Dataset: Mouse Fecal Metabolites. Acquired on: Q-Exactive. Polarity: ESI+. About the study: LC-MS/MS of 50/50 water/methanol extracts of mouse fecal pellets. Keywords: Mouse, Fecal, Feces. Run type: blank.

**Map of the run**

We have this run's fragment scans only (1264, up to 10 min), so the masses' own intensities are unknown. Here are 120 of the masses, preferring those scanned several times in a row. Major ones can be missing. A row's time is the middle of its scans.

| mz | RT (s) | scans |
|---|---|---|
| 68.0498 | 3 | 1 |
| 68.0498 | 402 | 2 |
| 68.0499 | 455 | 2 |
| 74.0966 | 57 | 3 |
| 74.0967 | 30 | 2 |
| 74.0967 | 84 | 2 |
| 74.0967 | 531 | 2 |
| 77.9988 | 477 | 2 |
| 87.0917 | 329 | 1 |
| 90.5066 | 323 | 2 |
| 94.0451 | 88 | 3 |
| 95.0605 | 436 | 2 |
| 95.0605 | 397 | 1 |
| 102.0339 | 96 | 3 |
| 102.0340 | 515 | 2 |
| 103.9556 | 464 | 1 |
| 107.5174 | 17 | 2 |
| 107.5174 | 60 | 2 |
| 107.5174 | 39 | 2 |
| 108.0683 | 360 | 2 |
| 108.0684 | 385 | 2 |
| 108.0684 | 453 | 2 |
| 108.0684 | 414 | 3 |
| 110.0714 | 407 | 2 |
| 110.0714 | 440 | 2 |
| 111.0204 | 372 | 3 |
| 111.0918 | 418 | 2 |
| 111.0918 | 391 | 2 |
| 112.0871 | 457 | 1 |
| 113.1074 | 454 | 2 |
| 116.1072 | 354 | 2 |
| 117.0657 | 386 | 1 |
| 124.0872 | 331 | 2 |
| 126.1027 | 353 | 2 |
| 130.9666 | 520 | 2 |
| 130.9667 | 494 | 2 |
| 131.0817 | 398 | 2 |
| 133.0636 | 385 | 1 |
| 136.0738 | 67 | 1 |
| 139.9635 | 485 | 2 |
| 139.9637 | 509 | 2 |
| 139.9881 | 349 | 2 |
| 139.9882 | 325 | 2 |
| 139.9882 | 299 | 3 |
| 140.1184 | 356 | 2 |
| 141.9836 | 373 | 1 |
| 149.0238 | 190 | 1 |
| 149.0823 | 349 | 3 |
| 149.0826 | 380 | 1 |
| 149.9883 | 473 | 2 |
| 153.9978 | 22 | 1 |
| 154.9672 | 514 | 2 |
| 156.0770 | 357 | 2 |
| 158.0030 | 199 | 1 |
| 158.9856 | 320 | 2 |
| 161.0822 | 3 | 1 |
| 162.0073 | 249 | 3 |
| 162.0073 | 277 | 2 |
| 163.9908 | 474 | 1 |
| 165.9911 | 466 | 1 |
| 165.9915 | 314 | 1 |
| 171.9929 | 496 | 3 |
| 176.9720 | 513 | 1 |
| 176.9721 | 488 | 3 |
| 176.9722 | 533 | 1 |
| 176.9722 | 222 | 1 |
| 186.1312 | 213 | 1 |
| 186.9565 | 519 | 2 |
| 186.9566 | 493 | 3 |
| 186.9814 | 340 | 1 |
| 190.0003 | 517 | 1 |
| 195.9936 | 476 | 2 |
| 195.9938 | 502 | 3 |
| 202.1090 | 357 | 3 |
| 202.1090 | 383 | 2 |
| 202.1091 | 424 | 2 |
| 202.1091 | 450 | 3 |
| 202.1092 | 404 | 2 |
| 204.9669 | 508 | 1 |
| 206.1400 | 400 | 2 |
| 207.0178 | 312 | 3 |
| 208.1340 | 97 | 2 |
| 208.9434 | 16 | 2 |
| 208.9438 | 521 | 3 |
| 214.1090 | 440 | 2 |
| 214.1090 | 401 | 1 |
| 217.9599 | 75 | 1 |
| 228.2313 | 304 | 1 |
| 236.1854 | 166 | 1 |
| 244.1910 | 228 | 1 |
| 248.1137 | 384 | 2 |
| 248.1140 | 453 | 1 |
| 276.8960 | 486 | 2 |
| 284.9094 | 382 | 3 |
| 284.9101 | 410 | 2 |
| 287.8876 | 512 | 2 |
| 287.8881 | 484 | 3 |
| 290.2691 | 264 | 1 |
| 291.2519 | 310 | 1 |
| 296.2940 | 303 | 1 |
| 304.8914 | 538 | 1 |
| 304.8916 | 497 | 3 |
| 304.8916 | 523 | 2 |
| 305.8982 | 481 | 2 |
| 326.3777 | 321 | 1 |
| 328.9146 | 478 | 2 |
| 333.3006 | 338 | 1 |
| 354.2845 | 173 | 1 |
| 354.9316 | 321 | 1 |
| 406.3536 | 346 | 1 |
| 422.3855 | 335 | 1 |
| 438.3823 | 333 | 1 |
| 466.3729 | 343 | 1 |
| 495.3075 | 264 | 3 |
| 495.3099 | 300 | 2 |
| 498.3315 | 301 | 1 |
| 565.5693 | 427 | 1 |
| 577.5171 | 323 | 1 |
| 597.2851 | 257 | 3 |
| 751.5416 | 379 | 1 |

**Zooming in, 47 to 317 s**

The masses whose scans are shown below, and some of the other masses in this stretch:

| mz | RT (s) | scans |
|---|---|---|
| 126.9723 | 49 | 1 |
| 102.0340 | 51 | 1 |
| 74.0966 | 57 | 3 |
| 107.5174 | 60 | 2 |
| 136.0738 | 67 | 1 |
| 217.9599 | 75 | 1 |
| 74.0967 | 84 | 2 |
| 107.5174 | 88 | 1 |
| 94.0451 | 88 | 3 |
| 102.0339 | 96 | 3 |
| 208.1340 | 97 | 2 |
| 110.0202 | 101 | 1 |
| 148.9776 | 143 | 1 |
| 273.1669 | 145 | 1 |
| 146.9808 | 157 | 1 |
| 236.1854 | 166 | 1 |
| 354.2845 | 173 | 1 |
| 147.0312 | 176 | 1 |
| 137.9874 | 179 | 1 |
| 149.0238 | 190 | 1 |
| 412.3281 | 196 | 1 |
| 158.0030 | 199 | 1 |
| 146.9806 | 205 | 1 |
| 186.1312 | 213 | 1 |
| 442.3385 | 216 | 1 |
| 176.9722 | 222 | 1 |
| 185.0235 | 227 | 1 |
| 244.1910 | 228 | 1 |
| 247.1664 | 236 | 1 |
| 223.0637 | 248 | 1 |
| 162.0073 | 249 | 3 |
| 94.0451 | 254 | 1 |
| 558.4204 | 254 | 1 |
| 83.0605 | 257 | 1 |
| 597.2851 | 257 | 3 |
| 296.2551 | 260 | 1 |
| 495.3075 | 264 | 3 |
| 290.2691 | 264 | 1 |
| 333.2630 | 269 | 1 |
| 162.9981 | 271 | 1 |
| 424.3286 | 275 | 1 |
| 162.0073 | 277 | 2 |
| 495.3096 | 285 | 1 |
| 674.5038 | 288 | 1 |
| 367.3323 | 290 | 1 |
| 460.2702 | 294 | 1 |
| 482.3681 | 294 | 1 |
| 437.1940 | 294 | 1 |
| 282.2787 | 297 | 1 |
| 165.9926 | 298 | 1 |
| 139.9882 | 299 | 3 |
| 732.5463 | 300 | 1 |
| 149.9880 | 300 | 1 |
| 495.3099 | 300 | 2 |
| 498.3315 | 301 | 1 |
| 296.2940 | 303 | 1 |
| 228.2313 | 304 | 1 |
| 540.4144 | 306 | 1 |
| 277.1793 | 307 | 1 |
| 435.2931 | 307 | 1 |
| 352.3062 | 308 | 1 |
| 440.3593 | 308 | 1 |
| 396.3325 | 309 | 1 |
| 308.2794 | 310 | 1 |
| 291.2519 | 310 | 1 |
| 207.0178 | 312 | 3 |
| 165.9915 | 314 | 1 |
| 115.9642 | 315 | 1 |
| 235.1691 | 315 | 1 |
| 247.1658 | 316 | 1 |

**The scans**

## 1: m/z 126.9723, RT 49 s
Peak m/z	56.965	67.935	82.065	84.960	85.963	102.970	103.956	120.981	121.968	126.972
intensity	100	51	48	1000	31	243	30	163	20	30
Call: Likely inorganic or metal-containing ion.

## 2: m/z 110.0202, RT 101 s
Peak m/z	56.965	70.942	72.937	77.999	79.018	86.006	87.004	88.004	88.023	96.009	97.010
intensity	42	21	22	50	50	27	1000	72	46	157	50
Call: No confident formula. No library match.

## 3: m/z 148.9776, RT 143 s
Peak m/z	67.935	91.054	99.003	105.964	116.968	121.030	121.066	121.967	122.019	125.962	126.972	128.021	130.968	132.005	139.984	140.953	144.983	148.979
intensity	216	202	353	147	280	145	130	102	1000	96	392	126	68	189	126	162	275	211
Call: Likely inorganic or metal-containing ion.

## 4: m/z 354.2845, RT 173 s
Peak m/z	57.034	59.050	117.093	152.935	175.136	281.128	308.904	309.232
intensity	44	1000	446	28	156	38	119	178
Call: Ion formula probably C17H40NO6+. The call may need more than this one scan.
Peak formulas, by exact mass: 57.034 C3H5O+; 59.050 C3H7O+; 175.136 C12H17N+•
Structure candidates for C17H36O6 [M+NH4]+, most likely first: 0.12 CCOCC(C)OCC(C)OCC(C)OCC(C)OCC(C)O; 0.08 CCOC(C)COC(C)COC(C)COC(C)COC(C)CO; 0.80 other

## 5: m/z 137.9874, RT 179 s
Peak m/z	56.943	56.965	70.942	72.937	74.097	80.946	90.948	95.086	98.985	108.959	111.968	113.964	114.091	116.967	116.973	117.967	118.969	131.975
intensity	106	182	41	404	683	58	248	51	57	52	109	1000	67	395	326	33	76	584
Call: Likely inorganic or metal-containing ion.

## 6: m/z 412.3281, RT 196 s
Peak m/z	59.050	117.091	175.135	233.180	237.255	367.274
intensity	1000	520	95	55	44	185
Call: Ion C20H46NO7+, likely [M+NH4]+ of C20H42O7; structure open. Likely class: Organooxygen compounds.
Peak formulas, by exact mass: 59.050 C3H7O+; 117.091 C6H13O2+
Structure candidates for C20H42O7 [M+NH4]+, most likely first: 0.24 CCOC(C)COC(C)COC(C)COC(C)COC(C)COC(C)CO; 0.20 CCOCC(C)OCC(C)OCC(C)OCC(C)OCC(C)OCC(C)O; 0.56 other

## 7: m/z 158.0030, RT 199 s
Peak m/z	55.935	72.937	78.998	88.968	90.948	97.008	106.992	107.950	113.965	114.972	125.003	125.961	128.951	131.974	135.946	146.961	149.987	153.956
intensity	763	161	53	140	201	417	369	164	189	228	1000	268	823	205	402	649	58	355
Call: Likely inorganic or metal-containing ion.

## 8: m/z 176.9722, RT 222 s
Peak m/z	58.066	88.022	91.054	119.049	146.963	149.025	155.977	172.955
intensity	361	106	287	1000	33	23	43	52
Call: Likely inorganic or metal-containing ion. A better scan would help confirm this.

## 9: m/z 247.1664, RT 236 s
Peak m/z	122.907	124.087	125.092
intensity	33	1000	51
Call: Ion formula probably C12H19N6+.
Peak formulas, by exact mass: 124.087 C6H10N3+

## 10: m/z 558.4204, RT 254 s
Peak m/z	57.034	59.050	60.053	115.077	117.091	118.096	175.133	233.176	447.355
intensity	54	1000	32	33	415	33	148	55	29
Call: PPG (9), CC(O)COC(C)COC(C)COC(C)COC(C)COC(C)COC(C)COC(C)COC(C)CO; C27H56O10, [M+NH4]+. No standard was run.
Peak formulas, by exact mass: 57.034 C3H5O+; 59.050 C3H7O+; 117.091 C6H13O2+; 175.133 C9H19O3+; 233.176 C12H25O4+
Structure candidates for C27H56O10 [M+NH4]+, most likely first: 0.97 PPG (9), CC(O)COC(C)COC(C)COC(C)COC(C)COC(C)COC(C)COC(C)COC(C)CO; 0.03 other

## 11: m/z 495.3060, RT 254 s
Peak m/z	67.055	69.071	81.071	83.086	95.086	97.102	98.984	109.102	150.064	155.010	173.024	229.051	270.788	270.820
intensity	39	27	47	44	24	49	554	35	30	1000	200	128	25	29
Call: Ion C24H48O8P+, likely [M+H]+ of C24H47O8P; structure open. Likely class: Glycerophospholipids.
Peak formulas, by exact mass: 81.071 C6H9+; 83.086 C6H11+; 97.102 C7H13+; 98.984 H4O4P+; 155.010 C3H8O5P+

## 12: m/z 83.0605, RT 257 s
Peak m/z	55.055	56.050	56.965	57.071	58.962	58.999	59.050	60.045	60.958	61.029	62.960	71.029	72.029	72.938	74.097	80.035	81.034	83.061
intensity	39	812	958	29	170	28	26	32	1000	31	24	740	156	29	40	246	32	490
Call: The ion is C4H7N2+. A better scan would help confirm this. Much of the strong signal is not assigned to this ion.

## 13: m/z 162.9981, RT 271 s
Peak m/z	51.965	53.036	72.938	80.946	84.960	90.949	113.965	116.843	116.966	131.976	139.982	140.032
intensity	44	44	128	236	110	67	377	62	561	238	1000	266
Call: Likely inorganic or metal-containing ion.

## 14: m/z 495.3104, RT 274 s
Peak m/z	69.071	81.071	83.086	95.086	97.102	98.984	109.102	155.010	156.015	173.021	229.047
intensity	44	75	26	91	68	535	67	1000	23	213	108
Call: Ion C24H48O8P+, likely [M+H]+ of C24H47O8P; structure open.
Peak formulas, by exact mass: 69.071 C5H9+; 81.071 C6H9+; 95.086 C7H11+; 97.102 C7H13+; 98.984 H4O4P+; 109.102 C8H13+; 155.010 C3H8O5P+; 173.021 C3H10O6P+; 229.047 C6H14O7P+

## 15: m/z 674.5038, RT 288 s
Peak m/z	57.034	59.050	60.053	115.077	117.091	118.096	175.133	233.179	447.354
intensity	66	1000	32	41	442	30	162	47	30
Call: PPG (11), CC(O)COC(C)COC(C)COC(C)COC(C)COC(C)COC(C)COC(C)COC(C)COC(C)COC(C)CO; C33H68O12, [M+NH4]+. No standard was run. Likely class: Organooxygen compounds.
Peak formulas, by exact mass: 57.034 C3H5O+; 59.050 C3H7O+; 115.077 C6H11O2+; 117.091 C6H13O2+; 175.133 C9H19O3+
Structure candidates for C33H68O12 [M+NH4]+, most likely first: 0.94 PPG (11), CC(O)COC(C)COC(C)COC(C)COC(C)COC(C)COC(C)COC(C)COC(C)COC(C)COC(C)CO; 0.06 other

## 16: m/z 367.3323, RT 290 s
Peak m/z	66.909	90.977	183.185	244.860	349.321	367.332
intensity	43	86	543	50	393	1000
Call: The ion is C22H43N2O2+.
Peak formulas, by exact mass: 183.185 C11H23N2+; 349.321 C22H41N2O+ loss of H2O; 367.332 C22H43N2O2+ (precursor)
Structure candidates for C22H39NO2 [M+NH4]+, most likely first: 0.15 1-morpholin-4-yloctadeca-9,12-dien-1-one, CCCCCC=CCC=CCCCCCCCC(=O)N1CCOCC1; 0.85 other

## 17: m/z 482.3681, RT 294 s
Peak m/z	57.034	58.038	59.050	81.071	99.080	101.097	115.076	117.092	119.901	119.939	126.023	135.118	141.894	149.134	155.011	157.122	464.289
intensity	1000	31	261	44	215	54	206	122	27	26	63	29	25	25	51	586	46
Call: Ion C24H52NO8+, likely [M+NH4]+ of C24H48O8; structure open.
Peak formulas, by exact mass: 57.034 C3H5O+; 59.050 C3H7O+; 81.071 C6H9+; 99.080 C6H11O+; 101.097 C6H13O+; 115.076 C6H11O2+; 117.092 C6H13O2+; 157.122 C9H17O2+
Structure candidates for C24H48O8 [M+NH4]+, most likely first: 0.22 C=CCOCC(C)OCC(C)OCC(C)OCC(C)OCC(C)OCC(C)OCC(C)O (in silico); 0.78 other

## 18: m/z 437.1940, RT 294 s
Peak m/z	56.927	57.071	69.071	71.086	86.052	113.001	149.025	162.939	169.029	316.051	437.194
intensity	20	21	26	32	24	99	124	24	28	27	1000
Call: Ion formula probably C24H30NaO6+.

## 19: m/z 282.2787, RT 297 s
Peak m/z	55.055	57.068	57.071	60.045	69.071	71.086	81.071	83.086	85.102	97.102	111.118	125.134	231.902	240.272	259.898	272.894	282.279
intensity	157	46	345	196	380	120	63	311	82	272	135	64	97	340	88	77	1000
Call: The ion is C18H36NO+.
Peak formulas, by exact mass: 55.055 C4H7+; 57.071 C4H9+; 60.045 C2H6NO+; 69.071 C5H9+; 71.086 C5H11+; 81.071 C6H9+; 83.086 C6H11+; 85.102 C6H13+; 97.102 C7H13+; 111.118 C8H15+; 125.134 C9H17+; 282.279 C18H36NO+ (precursor)
Structure candidates, most likely first: 0.44 N-[(E)-hexadec-2-enyl]acetamide, CCCCCCCCCCCCCC=CCNC(C)=O as [M+H]+; 0.08 N-[(2S,3R)-3-hydroxyhexadecan-2-yl]acetamide, CCCCCCCCCCCCCC(O)C(C)NC(C)=O as [M+H-H2O]+; 0.48 other

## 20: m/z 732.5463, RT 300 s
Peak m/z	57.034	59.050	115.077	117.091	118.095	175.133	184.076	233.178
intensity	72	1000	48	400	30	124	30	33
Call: PPG (12), CC(O)COC(C)COC(C)COC(C)COC(C)COC(C)COC(C)COC(C)COC(C)COC(C)COC(C)COC(C)CO; C36H74O13, [M+NH4]+. No standard was run. Likely class: Organooxygen compounds.
Peak formulas, by exact mass: 57.034 C3H5O+; 59.050 C3H7O+; 115.077 C6H11O2+; 117.091 C6H13O2+; 175.133 C9H19O3+
Structure candidates for C36H74O13 [M+NH4]+, most likely first: 0.95 PPG (12), CC(O)COC(C)COC(C)COC(C)COC(C)COC(C)COC(C)COC(C)COC(C)COC(C)COC(C)COC(C)CO; 0.05 other

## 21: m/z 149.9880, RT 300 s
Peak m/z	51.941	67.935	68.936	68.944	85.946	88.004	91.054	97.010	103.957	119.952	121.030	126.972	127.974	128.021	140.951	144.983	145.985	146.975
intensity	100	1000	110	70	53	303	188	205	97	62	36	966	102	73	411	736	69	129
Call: Likely inorganic or metal-containing ion.

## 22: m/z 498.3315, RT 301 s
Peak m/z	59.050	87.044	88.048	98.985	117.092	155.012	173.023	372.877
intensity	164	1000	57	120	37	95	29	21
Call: Fragments with one fitting formula: 87.044 C4H7O2+, 59.050 C3H7O+. No confident formula. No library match.

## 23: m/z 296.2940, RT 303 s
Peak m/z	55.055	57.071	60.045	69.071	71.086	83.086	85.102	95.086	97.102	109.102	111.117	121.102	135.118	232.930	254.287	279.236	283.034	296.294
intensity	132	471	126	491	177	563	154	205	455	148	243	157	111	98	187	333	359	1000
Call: Ion C19H38NO+, likely [M+H]+ of C19H37NO; structure open.
Peak formulas, by exact mass: 55.055 C4H7+; 57.071 C4H9+; 60.045 C2H6NO+; 69.071 C5H9+; 71.086 C5H11+; 83.086 C6H11+; 85.102 C6H13+; 95.086 C7H11+; 97.102 C7H13+; 109.102 C8H13+; 111.117 C8H15+; 121.102 C9H13+; 135.118 C10H15+; 296.294 C19H38NO+ (precursor)

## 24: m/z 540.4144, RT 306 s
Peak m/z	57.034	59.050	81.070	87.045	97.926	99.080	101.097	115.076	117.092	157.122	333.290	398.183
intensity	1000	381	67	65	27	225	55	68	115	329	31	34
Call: Ion C27H58NO9+, likely [M+NH4]+ of C27H54O9; structure open.
Peak formulas, by exact mass: 57.034 C3H5O+; 59.050 C3H7O+; 81.070 C6H9+; 87.045 C4H7O2+; 99.080 C6H11O+; 101.097 C6H13O+; 115.076 C6H11O2+; 117.092 C6H13O2+; 157.122 C9H17O2+
Structure candidates for C27H54O9 [M+NH4]+, most likely first: 0.19 C=CCOCC(C)OCC(C)OCC(C)OCC(C)OCC(C)OCC(C)OCC(C)OCC(C)O (in silico); 0.03 C=CCOC(C)COC(C)COC(C)COC(C)COC(C)COC(C)COC(C)COC(C)CO (in silico); 0.78 other

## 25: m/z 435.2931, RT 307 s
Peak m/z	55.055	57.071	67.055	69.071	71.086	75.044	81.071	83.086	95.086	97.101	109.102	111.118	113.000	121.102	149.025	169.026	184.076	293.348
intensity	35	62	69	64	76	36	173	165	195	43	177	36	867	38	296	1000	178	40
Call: Fragments with one fitting formula: 109.102 C8H13+, 95.086 C7H11+, 83.086 C6H11+, 81.071 C6H9+, 71.086 C5H11+, 69.071 C5H9+, 67.055 C5H7+, 57.071 C4H9+. No confident formula. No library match.

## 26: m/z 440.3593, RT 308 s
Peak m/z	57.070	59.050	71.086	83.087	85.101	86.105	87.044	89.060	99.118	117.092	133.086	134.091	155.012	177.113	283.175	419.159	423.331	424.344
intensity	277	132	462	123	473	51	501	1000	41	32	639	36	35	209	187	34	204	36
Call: Ion C22H50NO7+, likely [M+NH4]+ of C22H46O7; structure open.
Peak formulas, by exact mass: 57.070 C4H9+; 59.050 C3H7O+; 71.086 C5H11+; 83.087 C6H11+; 85.101 C6H13+; 87.044 C4H7O2+; 89.060 C4H9O2+; 99.118 C7H15+; 133.086 C6H13O3+; 177.113 C8H17O4+; 283.175 C12H27O7+; 423.331 C22H47O7+ loss of NH3
Structure candidates for C22H46O7 [M+NH4]+, most likely first: 0.44 CCCCCCCCCCOCCOCCOCCOCCOCCOCCO; 0.07 CC(C)CCCCCCCOCCOCCOCCOCCOCCOCCO; 0.49 other

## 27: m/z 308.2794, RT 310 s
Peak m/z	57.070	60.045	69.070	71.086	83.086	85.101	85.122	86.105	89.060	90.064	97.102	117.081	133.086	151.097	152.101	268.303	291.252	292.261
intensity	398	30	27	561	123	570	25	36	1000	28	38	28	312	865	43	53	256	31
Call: Ion C16H38NO4+, likely [M+NH4]+ of C16H34O4; structure open.
Peak formulas, by exact mass: 57.070 C4H9+; 71.086 C5H11+; 83.086 C6H11+; 85.101 C6H13+; 151.097 C6H15O4+; 291.252 C16H35O4+ loss of NH3
Structure candidates for C16H34O4 [M+NH4]+, most likely first: 0.49 2-[2-(2-decoxyethoxy)ethoxy]ethanol, CCCCCCCCCCOCCOCCOCCO; 0.14 2-[2-[2-(8-methylnonoxy)ethoxy]ethoxy]ethanol, CC(C)CCCCCCCOCCOCCOCCO; 0.06 2-[2-[2-(3-methylnonoxy)ethoxy]ethoxy]ethanol, CCCCCCC(C)CCOCCOCCOCCO; 0.04 2-[2-[2-(7-methylnonoxy)ethoxy]ethoxy]ethanol, CCC(C)CCCCCCOCCOCCOCCO; 0.27 other

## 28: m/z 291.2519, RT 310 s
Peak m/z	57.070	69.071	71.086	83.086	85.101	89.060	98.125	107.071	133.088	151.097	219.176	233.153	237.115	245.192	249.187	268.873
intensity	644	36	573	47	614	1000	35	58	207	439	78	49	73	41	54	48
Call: Elutes with scan 27, and the two masses fit one molecule, C16H34O4, as [M+NH4]+ there and [M+H]+ here. Tentatively 2-[2-(2-decoxyethoxy)ethoxy]ethanol, CCCCCCCCCCOCCOCCOCCO or a related isomer (C16H34O4, [M+H]+).
Peak formulas, by exact mass: 57.070 C4H9+; 71.086 C5H11+; 83.086 C6H11+; 85.101 C6H13+; 107.071 C4H11O3+; 151.097 C6H15O4+

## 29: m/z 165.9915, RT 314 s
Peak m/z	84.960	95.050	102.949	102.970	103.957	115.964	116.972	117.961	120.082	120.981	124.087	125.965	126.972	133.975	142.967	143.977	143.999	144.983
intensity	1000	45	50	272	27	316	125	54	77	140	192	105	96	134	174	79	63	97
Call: Likely inorganic or metal-containing ion.

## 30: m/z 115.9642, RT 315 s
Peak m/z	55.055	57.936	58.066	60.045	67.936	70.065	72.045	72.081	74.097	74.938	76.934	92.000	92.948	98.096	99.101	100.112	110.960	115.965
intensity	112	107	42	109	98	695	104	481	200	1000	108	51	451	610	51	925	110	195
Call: No confident formula. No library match.

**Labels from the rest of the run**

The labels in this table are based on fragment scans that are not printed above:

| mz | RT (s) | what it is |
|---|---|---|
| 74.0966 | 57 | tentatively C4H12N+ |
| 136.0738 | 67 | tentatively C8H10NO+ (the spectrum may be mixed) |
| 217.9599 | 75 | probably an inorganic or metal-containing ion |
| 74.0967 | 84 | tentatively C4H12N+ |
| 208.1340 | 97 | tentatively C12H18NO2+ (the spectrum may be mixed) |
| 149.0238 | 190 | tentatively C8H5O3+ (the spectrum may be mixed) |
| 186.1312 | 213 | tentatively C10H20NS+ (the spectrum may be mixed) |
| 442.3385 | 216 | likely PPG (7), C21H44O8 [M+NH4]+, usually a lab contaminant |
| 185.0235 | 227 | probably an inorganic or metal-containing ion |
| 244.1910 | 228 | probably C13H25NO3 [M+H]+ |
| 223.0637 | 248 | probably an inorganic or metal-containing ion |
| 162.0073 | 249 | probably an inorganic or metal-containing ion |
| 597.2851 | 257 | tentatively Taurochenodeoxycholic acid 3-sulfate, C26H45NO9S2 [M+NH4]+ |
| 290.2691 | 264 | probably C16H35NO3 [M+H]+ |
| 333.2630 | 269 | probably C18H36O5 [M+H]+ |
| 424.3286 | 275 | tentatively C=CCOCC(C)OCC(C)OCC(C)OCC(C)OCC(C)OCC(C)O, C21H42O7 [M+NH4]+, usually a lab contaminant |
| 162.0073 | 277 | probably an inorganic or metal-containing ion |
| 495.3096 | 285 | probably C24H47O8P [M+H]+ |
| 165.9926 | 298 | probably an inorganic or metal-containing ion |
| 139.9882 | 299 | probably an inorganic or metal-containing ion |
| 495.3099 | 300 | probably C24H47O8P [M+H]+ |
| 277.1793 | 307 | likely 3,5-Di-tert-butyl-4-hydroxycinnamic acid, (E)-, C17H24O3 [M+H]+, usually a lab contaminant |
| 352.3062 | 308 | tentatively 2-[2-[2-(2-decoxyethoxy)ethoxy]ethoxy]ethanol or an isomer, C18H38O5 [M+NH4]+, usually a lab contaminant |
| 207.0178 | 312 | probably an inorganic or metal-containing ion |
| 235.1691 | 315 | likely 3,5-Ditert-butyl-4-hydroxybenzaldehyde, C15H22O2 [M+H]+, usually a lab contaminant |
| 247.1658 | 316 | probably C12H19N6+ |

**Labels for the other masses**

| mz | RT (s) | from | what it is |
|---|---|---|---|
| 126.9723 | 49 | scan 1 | probably an inorganic or metal-containing ion |
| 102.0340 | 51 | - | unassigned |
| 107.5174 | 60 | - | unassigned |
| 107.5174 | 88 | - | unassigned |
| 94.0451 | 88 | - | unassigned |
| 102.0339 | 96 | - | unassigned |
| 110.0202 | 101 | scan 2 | unassigned |
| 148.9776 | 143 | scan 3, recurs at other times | probably an inorganic or metal-containing ion (perhaps background, or a peak's tail) |
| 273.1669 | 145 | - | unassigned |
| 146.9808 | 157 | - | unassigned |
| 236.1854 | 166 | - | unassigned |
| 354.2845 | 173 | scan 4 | tentatively C17H40NO6+ |
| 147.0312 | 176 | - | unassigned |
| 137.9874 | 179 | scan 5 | probably an inorganic or metal-containing ion |
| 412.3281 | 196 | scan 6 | probably C20H42O7 [M+NH4]+ |
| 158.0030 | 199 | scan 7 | probably an inorganic or metal-containing ion |
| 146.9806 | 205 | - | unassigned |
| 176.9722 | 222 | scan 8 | probably an inorganic or metal-containing ion |
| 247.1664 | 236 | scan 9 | tentatively C12H19N6+ |
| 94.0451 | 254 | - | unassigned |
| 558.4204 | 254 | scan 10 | PPG (9), C27H56O10 [M+NH4]+, usually a lab contaminant |
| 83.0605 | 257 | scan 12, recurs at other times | probably C4H7N2+ (the spectrum may be mixed) (perhaps background, or a peak's tail) |
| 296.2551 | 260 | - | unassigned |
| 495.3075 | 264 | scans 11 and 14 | probably C24H47O8P [M+H]+ |
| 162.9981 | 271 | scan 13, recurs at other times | probably an inorganic or metal-containing ion (perhaps background, or a peak's tail) |
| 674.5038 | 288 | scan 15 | PPG (11), C33H68O12 [M+NH4]+, usually a lab contaminant |
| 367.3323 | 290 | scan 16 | C22H43N2O2+ |
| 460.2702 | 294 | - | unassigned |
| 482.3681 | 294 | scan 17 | probably C24H48O8 [M+NH4]+ |
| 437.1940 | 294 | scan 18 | tentatively C24H30NaO6+ |
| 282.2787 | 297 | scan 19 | C18H36NO+ |
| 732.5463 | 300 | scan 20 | PPG (12), C36H74O13 [M+NH4]+, usually a lab contaminant |
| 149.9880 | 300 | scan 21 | probably an inorganic or metal-containing ion |
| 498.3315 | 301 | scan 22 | unassigned |
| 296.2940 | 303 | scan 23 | probably C19H37NO [M+H]+ |
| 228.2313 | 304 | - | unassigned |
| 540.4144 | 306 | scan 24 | probably C27H54O9 [M+NH4]+ |
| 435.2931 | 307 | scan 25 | unassigned |
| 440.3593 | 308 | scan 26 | probably C22H46O7 [M+NH4]+ |
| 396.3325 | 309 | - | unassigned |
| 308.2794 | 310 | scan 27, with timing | probably [M+NH4]+ of the molecule that gives 291.2519 (tentatively 2-[2-(2-decoxyethoxy)ethoxy]ethanol or an isomer), usually a lab contaminant |
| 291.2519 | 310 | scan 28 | tentatively 2-[2-(2-decoxyethoxy)ethoxy]ethanol or an isomer, C16H34O4 [M+H]+, usually a lab contaminant |
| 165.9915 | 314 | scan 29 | probably an inorganic or metal-containing ion |
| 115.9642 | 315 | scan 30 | unassigned |

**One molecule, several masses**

- At 310 s, 2 masses probably come from one molecule, tentatively 2-[2-(2-decoxyethoxy)ethoxy]ethanol or an isomer (C16H34O4), usually a lab contaminant: 291.2519 [M+H]+ and 308.2794 [M+NH4]+.